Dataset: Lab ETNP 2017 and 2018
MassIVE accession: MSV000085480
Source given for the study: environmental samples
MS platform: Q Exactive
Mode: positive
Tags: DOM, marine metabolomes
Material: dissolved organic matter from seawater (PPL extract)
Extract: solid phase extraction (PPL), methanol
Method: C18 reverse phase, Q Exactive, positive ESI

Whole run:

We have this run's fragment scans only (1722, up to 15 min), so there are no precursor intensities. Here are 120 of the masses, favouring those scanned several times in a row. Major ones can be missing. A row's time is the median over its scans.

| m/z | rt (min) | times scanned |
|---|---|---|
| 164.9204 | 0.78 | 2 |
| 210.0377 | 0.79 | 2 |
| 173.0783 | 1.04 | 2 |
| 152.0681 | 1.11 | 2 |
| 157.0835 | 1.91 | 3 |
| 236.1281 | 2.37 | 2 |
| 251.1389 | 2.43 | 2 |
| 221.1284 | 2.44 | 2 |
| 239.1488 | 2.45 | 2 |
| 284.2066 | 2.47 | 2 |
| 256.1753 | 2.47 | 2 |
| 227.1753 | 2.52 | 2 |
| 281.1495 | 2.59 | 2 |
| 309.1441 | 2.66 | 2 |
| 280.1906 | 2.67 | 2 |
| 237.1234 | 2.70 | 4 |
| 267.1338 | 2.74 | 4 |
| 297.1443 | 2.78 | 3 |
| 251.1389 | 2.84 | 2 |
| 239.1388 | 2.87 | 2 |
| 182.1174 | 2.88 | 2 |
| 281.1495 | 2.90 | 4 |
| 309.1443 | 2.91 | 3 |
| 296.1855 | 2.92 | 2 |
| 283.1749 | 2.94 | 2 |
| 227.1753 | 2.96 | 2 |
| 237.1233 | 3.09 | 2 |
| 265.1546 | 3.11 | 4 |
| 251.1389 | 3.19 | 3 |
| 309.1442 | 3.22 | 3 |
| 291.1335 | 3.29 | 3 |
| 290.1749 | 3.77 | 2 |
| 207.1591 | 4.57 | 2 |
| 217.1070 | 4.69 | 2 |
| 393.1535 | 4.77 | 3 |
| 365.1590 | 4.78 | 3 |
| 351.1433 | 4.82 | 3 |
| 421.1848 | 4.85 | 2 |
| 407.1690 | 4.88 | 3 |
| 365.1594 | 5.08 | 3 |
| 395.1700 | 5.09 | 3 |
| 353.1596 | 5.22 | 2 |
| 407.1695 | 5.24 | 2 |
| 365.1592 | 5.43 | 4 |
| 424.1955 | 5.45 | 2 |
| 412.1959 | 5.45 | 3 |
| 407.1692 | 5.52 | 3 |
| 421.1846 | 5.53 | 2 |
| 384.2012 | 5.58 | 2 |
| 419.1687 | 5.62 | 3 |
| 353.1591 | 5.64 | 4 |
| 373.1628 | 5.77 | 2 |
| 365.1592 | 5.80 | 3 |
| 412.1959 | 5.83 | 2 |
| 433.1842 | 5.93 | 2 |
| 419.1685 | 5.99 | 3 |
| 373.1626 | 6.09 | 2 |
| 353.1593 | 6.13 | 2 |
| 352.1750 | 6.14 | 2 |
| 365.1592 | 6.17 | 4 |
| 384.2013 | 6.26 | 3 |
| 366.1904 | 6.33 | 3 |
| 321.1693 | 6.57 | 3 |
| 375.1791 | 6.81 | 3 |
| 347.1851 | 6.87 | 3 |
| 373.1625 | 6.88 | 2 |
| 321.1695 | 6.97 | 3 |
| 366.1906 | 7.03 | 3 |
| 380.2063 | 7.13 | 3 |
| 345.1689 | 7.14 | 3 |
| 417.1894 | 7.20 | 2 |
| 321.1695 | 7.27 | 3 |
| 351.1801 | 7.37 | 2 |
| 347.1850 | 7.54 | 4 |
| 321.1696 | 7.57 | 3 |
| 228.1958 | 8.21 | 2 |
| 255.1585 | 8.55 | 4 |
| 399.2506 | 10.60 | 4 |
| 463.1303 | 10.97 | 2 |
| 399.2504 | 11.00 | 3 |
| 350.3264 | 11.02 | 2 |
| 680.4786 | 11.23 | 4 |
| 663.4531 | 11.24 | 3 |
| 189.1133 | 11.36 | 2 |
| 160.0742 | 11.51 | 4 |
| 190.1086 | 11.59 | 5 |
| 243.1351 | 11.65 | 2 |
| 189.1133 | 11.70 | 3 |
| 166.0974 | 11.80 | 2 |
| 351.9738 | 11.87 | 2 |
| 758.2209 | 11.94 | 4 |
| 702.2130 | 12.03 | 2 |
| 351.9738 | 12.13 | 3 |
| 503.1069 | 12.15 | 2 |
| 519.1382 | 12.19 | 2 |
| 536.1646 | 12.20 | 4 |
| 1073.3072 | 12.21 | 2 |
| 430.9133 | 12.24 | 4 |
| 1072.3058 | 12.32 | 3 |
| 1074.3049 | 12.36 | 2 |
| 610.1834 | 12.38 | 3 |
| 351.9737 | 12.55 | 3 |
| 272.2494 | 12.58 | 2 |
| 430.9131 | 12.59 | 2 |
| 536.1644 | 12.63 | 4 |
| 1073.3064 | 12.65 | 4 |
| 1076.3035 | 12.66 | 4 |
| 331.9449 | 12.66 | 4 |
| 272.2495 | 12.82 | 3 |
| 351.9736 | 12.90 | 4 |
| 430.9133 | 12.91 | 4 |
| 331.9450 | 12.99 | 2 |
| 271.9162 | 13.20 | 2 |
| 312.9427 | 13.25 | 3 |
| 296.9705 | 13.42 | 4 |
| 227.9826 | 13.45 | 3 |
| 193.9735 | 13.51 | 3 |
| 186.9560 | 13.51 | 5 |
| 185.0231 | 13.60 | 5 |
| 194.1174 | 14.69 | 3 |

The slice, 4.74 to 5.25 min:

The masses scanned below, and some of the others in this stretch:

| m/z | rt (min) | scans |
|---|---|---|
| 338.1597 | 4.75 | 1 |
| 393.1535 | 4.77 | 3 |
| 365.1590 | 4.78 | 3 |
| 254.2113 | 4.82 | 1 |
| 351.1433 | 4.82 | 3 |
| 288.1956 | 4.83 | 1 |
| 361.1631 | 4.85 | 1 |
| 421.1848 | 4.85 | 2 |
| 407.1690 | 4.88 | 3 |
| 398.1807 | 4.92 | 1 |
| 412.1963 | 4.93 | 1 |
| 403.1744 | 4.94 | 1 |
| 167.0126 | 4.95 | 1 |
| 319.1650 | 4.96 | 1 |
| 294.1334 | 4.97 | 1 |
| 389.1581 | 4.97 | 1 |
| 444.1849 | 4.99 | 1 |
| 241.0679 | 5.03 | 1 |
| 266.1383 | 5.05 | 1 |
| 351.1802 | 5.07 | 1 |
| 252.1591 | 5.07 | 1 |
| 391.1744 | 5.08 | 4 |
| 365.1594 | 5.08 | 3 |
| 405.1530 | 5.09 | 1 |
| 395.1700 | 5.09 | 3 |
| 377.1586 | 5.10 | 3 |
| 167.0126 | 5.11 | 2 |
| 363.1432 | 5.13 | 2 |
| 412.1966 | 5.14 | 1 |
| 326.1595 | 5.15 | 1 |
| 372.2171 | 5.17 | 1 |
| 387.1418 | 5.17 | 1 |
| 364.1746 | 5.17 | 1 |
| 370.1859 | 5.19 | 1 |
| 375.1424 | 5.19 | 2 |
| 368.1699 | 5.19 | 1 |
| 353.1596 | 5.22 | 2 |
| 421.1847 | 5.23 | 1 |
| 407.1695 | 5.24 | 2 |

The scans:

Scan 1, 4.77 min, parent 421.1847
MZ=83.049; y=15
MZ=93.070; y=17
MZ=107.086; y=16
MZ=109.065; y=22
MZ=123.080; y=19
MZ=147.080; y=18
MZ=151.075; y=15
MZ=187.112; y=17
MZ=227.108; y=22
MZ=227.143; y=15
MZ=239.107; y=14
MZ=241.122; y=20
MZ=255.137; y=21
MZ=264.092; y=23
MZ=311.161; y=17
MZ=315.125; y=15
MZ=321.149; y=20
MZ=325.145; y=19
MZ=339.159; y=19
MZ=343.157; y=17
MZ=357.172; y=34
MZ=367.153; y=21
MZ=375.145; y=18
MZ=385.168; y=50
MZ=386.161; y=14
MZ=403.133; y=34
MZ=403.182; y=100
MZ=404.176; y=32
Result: Best ion formula, uncertain: C22H29O8+. This scan alone may not settle the call.
Peak assignments:
83.049 C5H7O+
93.070 C7H9+
107.086 C8H11+
109.065 C7H9O+
123.080 C8H11O+
147.080 C10H11O+
151.075 C9H11O2+
187.112 C13H15O+
227.108 C15H15O2+
227.143 C16H19O+
239.107 C16H15O2+
241.122 C16H17O2+
255.137 C17H19O2+
321.149 C21H21O3+
339.159 C21H23O4+
367.153 C22H23O5+ (3 H2O lost)
375.145 C20H23O7+ (C2H6O lost)

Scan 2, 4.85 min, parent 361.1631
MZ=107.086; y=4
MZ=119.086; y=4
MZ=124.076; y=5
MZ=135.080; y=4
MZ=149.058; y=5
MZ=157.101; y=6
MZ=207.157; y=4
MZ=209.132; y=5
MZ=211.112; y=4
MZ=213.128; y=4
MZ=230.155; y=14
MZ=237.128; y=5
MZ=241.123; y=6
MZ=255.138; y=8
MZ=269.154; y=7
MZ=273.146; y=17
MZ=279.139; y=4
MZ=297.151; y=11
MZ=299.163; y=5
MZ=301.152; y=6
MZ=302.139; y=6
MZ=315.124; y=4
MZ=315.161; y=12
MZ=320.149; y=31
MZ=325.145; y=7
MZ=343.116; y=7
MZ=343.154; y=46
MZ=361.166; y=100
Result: The ion is C20H25O6+. May be an in-source fragment.

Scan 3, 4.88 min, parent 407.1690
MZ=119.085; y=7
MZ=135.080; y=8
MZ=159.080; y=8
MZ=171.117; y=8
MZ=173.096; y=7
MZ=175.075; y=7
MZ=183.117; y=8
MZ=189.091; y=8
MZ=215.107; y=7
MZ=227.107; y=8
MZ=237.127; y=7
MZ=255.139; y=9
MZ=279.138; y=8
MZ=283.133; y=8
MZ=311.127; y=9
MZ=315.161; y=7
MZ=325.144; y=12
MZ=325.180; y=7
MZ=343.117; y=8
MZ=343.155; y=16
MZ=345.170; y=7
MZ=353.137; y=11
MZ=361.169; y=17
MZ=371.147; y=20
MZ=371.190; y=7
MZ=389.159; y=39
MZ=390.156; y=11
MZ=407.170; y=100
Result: Best ion formula, uncertain: C21H27O8+.
Peak assignments:
119.085 C9H11+
135.080 C9H11O+
159.080 C11H11O+
171.117 C13H15+
173.096 C12H13O+
175.075 C11H11O2+
183.117 C14H15+
189.091 C12H13O2+
215.107 C14H15O2+
227.107 C15H15O2+
237.127 C17H17O+
279.138 C19H19O2+
283.133 C18H19O3+
311.127 C19H19O4+
325.144 C20H21O4+
343.117 C19H19O6+
343.155 C20H23O5+ (CH2O2 + H2O lost)
345.170 C20H25O5+ (CH2O3 lost)
353.137 C21H21O5+ (3 H2O lost)
389.159 C21H25O7+ (H2O lost)
407.170 C21H27O8+ precursor

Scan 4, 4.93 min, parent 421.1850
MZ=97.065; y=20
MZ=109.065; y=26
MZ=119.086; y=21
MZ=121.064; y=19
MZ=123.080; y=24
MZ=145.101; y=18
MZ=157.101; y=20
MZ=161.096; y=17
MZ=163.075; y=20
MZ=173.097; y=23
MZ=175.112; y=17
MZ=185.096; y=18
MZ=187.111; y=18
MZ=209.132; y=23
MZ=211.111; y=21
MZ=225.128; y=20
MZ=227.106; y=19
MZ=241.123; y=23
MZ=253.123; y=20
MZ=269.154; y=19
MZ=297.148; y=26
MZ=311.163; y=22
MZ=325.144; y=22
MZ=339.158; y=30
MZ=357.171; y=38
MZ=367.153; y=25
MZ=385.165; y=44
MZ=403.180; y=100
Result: Losses from the precursor: 3 H2O to 367.153. Low-mass fragments fit 157.101 C12H13+, 145.101 C11H13+, 123.080 C8H11O+, 121.064 C8H9O+, 119.086 C9H11+, 109.065 C7H9O+, 97.065 C6H9O+.

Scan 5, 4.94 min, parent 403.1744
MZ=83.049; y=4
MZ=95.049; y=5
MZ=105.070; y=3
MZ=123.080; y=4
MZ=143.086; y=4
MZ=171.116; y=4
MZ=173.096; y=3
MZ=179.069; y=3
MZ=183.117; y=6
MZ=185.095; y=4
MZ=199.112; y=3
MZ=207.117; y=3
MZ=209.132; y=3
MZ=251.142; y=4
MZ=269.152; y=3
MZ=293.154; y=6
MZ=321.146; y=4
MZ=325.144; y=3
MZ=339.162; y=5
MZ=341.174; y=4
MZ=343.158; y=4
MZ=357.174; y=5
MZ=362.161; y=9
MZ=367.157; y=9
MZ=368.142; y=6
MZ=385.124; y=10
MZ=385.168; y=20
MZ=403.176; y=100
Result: Best ion formula, uncertain: C22H27O7+.

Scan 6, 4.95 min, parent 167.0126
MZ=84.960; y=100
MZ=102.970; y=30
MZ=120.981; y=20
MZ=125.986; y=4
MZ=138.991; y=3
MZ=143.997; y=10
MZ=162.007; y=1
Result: Reads as inorganic or metal-containing ion.

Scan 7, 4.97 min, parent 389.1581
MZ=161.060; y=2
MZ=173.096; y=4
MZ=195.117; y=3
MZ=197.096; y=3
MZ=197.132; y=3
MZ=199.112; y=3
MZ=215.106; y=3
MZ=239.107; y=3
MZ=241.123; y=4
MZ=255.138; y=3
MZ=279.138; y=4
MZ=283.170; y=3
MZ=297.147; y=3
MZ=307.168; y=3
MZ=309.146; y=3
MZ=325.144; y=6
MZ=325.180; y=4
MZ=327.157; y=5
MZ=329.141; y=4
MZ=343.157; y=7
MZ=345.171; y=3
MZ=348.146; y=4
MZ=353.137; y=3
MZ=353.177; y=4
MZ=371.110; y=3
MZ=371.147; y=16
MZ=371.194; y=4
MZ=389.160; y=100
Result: Losses from the precursor: H2O to 371.147, 2 H2O to 353.137.

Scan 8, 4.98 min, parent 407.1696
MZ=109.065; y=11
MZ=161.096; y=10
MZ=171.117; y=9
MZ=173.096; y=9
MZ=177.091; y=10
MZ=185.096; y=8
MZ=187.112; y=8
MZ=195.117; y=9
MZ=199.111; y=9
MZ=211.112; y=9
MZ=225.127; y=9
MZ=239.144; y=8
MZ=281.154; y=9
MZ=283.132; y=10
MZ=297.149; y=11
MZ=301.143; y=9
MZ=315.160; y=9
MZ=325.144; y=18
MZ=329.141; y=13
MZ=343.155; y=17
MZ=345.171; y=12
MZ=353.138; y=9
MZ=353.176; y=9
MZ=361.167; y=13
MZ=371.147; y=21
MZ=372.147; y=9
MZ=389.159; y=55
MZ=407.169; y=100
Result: Likely formula C21H26O8 ([M+H]+, ion C21H27O8+). Likely class: Prenol lipids.
Peak assignments:
109.065 C7H9O+
161.096 C11H13O+
171.117 C13H15+
173.096 C12H13O+
177.091 C11H13O2+
185.096 C13H13O+
187.112 C13H15O+
195.117 C15H15+
199.111 C14H15O+
211.112 C15H15O+
225.127 C16H17O+
239.144 C17H19O+
281.154 C19H21O2+
283.132 C18H19O3+
297.149 C19H21O3+
301.143 C18H21O4+
315.160 C19H23O4+ (C2H4O4 lost)
325.144 C20H21O4+
343.155 C20H23O5+ (CH2O2 + H2O lost)
353.138 C21H21O5+ (3 H2O lost)
389.159 C21H25O7+ (H2O lost)
407.169 C21H27O8+ precursor

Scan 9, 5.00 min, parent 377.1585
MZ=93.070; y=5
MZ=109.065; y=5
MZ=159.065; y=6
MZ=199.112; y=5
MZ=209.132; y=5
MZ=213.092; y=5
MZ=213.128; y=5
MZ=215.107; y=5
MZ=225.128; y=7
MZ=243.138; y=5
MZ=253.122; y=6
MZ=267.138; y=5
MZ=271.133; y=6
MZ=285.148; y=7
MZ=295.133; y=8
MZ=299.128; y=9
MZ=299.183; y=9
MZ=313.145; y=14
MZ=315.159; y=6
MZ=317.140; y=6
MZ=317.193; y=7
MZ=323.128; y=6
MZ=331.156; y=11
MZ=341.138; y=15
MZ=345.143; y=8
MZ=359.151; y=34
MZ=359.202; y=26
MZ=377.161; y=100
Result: Best ion formula, uncertain: C20H25O7+.
Peak assignments:
93.070 C7H9+
109.065 C7H9O+
159.065 C7H11O4+
199.112 C14H15O+
209.132 C16H17+
213.092 C14H13O2+
213.128 C15H17O+
215.107 C14H15O2+
225.128 C16H17O+
243.138 C16H19O2+
253.122 C17H17O2+
267.138 C18H19O2+
271.133 C17H19O3+
285.148 C18H21O3+ (C2H4O4 lost)
295.133 C19H19O3+
299.128 C18H19O4+ (C2H6O3 lost)
315.159 C19H23O4+ (CH2O3 lost)
323.128 C20H19O4+ (3 H2O lost)
341.138 C20H21O5+ (2 H2O lost)
377.161 C20H25O7+ precursor
Candidates for C20H24O7 [M+H]+, with the chance of each:
Ailanthone, C=C1C(O)C2(O)OCC34C(CC5C(C)=CC(=O)C(O)C5(C)C23)OC(=O)CC14 0.25
none of these 0.75

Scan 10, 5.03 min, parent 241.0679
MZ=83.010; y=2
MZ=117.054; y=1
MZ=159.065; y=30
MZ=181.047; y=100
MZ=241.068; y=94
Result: triacetin, CC(=O)OCC(COC(C)=O)OC(C)=O; C9H14O6, [M+Na]+. No standard was run. Likely class: Glycerolipids.
Peak assignments:
159.065 C7H11O4+ (C2H3NaO2 lost)
181.047 C7H10NaO4+ (C2H4O2 lost)
241.068 C9H14NaO6+ precursor
Candidates for C9H14O6 [M+Na]+, with the chance of each:
triacetin, CC(=O)OCC(COC(C)=O)OC(C)=O 0.91
none of these 0.09

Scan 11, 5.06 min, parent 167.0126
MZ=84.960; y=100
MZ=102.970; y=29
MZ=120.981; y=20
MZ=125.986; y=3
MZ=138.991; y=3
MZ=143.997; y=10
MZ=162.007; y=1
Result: Reads as inorganic or metal-containing ion.

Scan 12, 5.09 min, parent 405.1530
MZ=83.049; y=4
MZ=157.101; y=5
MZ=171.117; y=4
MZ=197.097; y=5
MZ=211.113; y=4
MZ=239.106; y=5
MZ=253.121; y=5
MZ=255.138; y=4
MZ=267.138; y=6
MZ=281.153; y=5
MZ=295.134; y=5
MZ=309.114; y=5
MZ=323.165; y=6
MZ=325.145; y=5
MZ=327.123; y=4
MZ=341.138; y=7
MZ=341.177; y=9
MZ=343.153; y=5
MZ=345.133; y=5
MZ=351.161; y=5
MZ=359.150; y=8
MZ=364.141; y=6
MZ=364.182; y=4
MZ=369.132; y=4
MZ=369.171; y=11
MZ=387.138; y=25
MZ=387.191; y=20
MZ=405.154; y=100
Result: Best ion formula, uncertain: C21H25O8+. This scan alone may not settle the call.

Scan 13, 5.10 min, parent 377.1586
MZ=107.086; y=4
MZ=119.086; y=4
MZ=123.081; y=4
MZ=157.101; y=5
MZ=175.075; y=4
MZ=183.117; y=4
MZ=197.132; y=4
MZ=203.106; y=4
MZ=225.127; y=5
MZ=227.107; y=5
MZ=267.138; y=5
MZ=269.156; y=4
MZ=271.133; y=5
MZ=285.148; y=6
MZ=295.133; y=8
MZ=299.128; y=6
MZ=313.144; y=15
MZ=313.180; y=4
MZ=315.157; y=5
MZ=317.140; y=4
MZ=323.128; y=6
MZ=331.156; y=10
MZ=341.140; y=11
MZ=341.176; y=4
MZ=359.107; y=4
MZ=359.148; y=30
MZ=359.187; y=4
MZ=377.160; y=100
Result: Best ion formula, uncertain: C20H25O7+.
Peak assignments:
107.086 C8H11+
119.086 C9H11+
123.081 C8H11O+
157.101 C12H13+
175.075 C11H11O2+
183.117 C14H15+
197.132 C15H17+
203.106 C13H15O2+
225.127 C16H17O+
227.107 C15H15O2+
267.138 C18H19O2+
271.133 C17H19O3+
285.148 C18H21O3+ (C2H4O4 lost)
295.133 C19H19O3+
299.128 C18H19O4+ (C2H6O3 lost)
313.144 C19H21O4+ (CH2O2 + H2O lost)
323.128 C20H19O4+ (3 H2O lost)
359.148 C20H23O6+ (H2O lost)
377.160 C20H25O7+ precursor
Candidates for C20H24O7 [M+H]+, with the chance of each:
Ailanthone, C=C1C(O)C2(O)OCC34C(CC5C(C)=CC(=O)C(O)C5(C)C23)OC(=O)CC14 0.34
Shinjudilactone, CC1=CC(=O)C(O)C2(C)C1CC1OC(=O)CC3C(C)C4(O)C(=O)OCC13C42 0.09
none of these 0.57

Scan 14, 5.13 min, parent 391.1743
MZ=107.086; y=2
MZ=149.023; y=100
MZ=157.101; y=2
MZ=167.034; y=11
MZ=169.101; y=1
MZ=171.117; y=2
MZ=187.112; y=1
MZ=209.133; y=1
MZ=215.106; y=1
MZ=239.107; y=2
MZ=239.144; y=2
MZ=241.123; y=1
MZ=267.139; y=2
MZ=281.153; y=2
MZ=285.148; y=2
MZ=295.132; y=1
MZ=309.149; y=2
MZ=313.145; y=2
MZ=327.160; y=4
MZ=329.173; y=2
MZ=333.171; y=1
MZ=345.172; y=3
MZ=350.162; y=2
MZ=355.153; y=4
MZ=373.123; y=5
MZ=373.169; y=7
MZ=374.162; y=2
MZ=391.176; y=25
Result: Likely formula C21H26O7 ([M+H]+, ion C21H27O7+).
Peak assignments:
149.023 C8H5O3+
167.034 C8H7O4+
327.160 C20H23O4+ (CH2O2 + H2O lost)
355.153 C21H23O5+ (2 H2O lost)
391.176 C21H27O7+ precursor
Candidates for C21H26O7 [M+H]+, with the chance of each:
Salvinorin B, COC(=O)C1CC(O)C(=O)C2C1(C)CCC1C(=O)OC(c3ccoc3)CC12C 0.24
C=C1CC23CC1(O)CCC2C12C=COC(O1)C(C)(C(=O)OC)C2C3C(=O)OC 0.10
CCOC(=O)C1CC(O)CC2C1C1CC3(OC(c4ccoc4)CC23C)C(=O)O1 0.06
none of these 0.60

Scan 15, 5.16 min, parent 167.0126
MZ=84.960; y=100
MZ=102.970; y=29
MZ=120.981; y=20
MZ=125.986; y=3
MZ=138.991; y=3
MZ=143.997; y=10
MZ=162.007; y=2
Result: Reads as inorganic or metal-containing ion.

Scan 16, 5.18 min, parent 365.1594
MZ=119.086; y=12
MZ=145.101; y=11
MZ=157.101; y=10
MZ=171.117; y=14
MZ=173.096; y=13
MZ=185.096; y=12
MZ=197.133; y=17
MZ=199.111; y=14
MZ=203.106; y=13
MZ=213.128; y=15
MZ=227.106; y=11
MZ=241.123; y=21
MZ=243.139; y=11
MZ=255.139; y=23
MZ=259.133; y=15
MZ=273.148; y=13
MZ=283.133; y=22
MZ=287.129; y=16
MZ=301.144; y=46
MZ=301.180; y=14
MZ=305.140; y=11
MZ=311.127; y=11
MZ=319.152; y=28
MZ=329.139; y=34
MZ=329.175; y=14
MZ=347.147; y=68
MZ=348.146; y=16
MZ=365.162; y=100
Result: Losses from the precursor: 2 H2O to 329.139, CH2O2 + H2O to 301.144, C6H10O5 to 203.106, C6H12O6 to 185.096. Low-mass fragments fit 171.117 C13H15+, 157.101 C12H13+, 145.101 C11H13+, 119.086 C9H11+.

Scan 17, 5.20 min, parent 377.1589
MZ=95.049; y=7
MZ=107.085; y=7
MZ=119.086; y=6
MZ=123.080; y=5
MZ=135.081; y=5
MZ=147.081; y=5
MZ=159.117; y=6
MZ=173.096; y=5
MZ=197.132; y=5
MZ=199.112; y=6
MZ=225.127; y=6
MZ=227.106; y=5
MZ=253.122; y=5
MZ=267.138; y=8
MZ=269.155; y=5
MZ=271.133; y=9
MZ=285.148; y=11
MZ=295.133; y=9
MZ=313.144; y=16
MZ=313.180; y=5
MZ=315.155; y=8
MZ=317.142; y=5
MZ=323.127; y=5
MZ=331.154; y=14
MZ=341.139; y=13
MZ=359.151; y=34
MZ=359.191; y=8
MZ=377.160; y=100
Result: The ion is C20H25O7+.
Peak assignments:
95.049 C6H7O+
107.085 C8H11+
119.086 C9H11+
123.080 C8H11O+
135.081 C9H11O+
147.081 C10H11O+
159.117 C12H15+
173.096 C12H13O+
197.132 C15H17+
199.112 C14H15O+
225.127 C16H17O+
227.106 C15H15O2+
253.122 C17H17O2+
267.138 C18H19O2+
269.155 C18H21O2+
271.133 C17H19O3+
285.148 C18H21O3+ (C2H4O4 lost)
295.133 C19H19O3+
313.144 C19H21O4+ (CH2O2 + H2O lost)
323.127 C20H19O4+ (3 H2O lost)
331.154 C19H23O5+ (CH2O2 lost)
341.139 C20H21O5+ (2 H2O lost)
377.160 C20H25O7+ precursor

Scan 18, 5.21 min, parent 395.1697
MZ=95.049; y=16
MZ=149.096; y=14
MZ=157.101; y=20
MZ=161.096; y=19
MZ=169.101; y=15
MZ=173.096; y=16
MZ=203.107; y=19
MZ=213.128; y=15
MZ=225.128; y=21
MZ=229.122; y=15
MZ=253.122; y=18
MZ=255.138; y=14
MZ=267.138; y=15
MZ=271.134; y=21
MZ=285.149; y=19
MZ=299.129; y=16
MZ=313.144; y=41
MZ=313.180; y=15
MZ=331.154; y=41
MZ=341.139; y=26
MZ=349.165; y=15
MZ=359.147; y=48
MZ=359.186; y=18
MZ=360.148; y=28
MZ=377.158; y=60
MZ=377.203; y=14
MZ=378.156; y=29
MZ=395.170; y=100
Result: Likely formula C20H26O8 ([M+H]+, ion C20H27O8+).
Peak assignments:
95.049 C6H7O+
149.096 C10H13O+
157.101 C12H13+
161.096 C11H13O+
169.101 C13H13+
173.096 C12H13O+
203.107 C13H15O2+
213.128 C15H17O+
225.128 C16H17O+
229.122 C15H17O2+
253.122 C17H17O2+
255.138 C17H19O2+
267.138 C18H19O2+
285.149 C18H21O3+
299.129 C18H19O4+
313.144 C19H21O4+
331.154 C19H23O5+ (CH2O2 + H2O lost)
341.139 C20H21O5+ (3 H2O lost)
349.165 C19H25O6+ (CH2O2 lost)
395.170 C20H27O8+ precursor
Candidates for C20H26O8 [M+H]+, with the chance of each:
Glaucarubolone, CC1=CC(=O)C(O)C2(C)C1CC1OC(=O)C(O)C3C(C)C(O)C4(O)OCC13C42 0.07
CC1=CC(=O)CC2(C)C1CC1OC(=O)C(O)C3(O)C4(C)OCC13C2C(O)C4O 0.06
none of these 0.87

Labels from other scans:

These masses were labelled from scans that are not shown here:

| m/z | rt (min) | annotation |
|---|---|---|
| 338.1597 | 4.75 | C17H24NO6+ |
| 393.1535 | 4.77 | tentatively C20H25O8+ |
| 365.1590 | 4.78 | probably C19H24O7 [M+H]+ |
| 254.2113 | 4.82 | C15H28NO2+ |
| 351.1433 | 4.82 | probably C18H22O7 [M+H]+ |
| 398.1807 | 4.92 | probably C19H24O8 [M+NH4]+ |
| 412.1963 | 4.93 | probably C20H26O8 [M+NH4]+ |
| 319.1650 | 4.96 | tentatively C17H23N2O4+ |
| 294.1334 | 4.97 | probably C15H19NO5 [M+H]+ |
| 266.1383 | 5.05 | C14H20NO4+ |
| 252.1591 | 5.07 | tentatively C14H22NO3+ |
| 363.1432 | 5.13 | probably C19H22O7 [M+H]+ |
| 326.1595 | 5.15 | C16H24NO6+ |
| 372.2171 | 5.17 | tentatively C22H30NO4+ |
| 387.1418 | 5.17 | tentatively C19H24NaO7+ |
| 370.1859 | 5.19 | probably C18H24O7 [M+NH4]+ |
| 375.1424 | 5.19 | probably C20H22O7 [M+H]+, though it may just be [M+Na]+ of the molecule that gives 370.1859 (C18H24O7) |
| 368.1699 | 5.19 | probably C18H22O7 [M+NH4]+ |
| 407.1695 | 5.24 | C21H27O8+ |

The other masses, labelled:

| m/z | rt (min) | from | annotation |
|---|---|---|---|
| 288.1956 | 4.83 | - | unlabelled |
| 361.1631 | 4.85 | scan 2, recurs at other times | probably C20H25O6+ (perhaps background, or a peak's tail) |
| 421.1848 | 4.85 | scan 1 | tentatively C22H29O8+ |
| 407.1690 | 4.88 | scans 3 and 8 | probably C21H26O8 [M+H]+ |
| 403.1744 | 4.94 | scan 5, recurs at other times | tentatively C22H27O7+ (perhaps background, or a peak's tail) |
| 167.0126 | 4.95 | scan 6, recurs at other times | probably an inorganic or metal-containing ion (perhaps background, or a peak's tail) |
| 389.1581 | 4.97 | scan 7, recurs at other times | unlabelled (perhaps background, or a peak's tail) |
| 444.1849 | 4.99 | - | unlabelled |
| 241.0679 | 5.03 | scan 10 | triacetin, C9H14O6 [M+Na]+ |
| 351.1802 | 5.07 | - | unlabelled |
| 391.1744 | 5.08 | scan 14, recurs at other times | probably C21H26O7 [M+H]+ (perhaps background, or a peak's tail) |
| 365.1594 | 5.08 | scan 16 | unlabelled |
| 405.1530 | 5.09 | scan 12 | tentatively C21H25O8+ |
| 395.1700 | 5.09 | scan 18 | probably C20H26O8 [M+H]+ |
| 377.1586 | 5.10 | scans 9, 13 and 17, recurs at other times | tentatively C20H25O7+ (perhaps background, or a peak's tail) |
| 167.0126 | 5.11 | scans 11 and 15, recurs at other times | probably an inorganic or metal-containing ion (perhaps background, or a peak's tail) |
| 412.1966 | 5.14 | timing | probably [M+NH4]+ of the molecule that gives 395.1700 (C20H26O8) |
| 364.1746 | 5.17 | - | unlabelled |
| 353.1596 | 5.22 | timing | probably [M+H]+ of the molecule that gives 370.1859 (C18H24O7) |
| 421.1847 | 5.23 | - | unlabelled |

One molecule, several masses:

- At 5.09 min, 2 masses probably come from one molecule, C20H26O8: 395.1700 [M+H]+ and 412.1966 [M+NH4]+.
- At 5.19 min, 2 masses probably come from one molecule, C18H24O7: 370.1859 [M+NH4]+ and 353.1596 [M+H]+.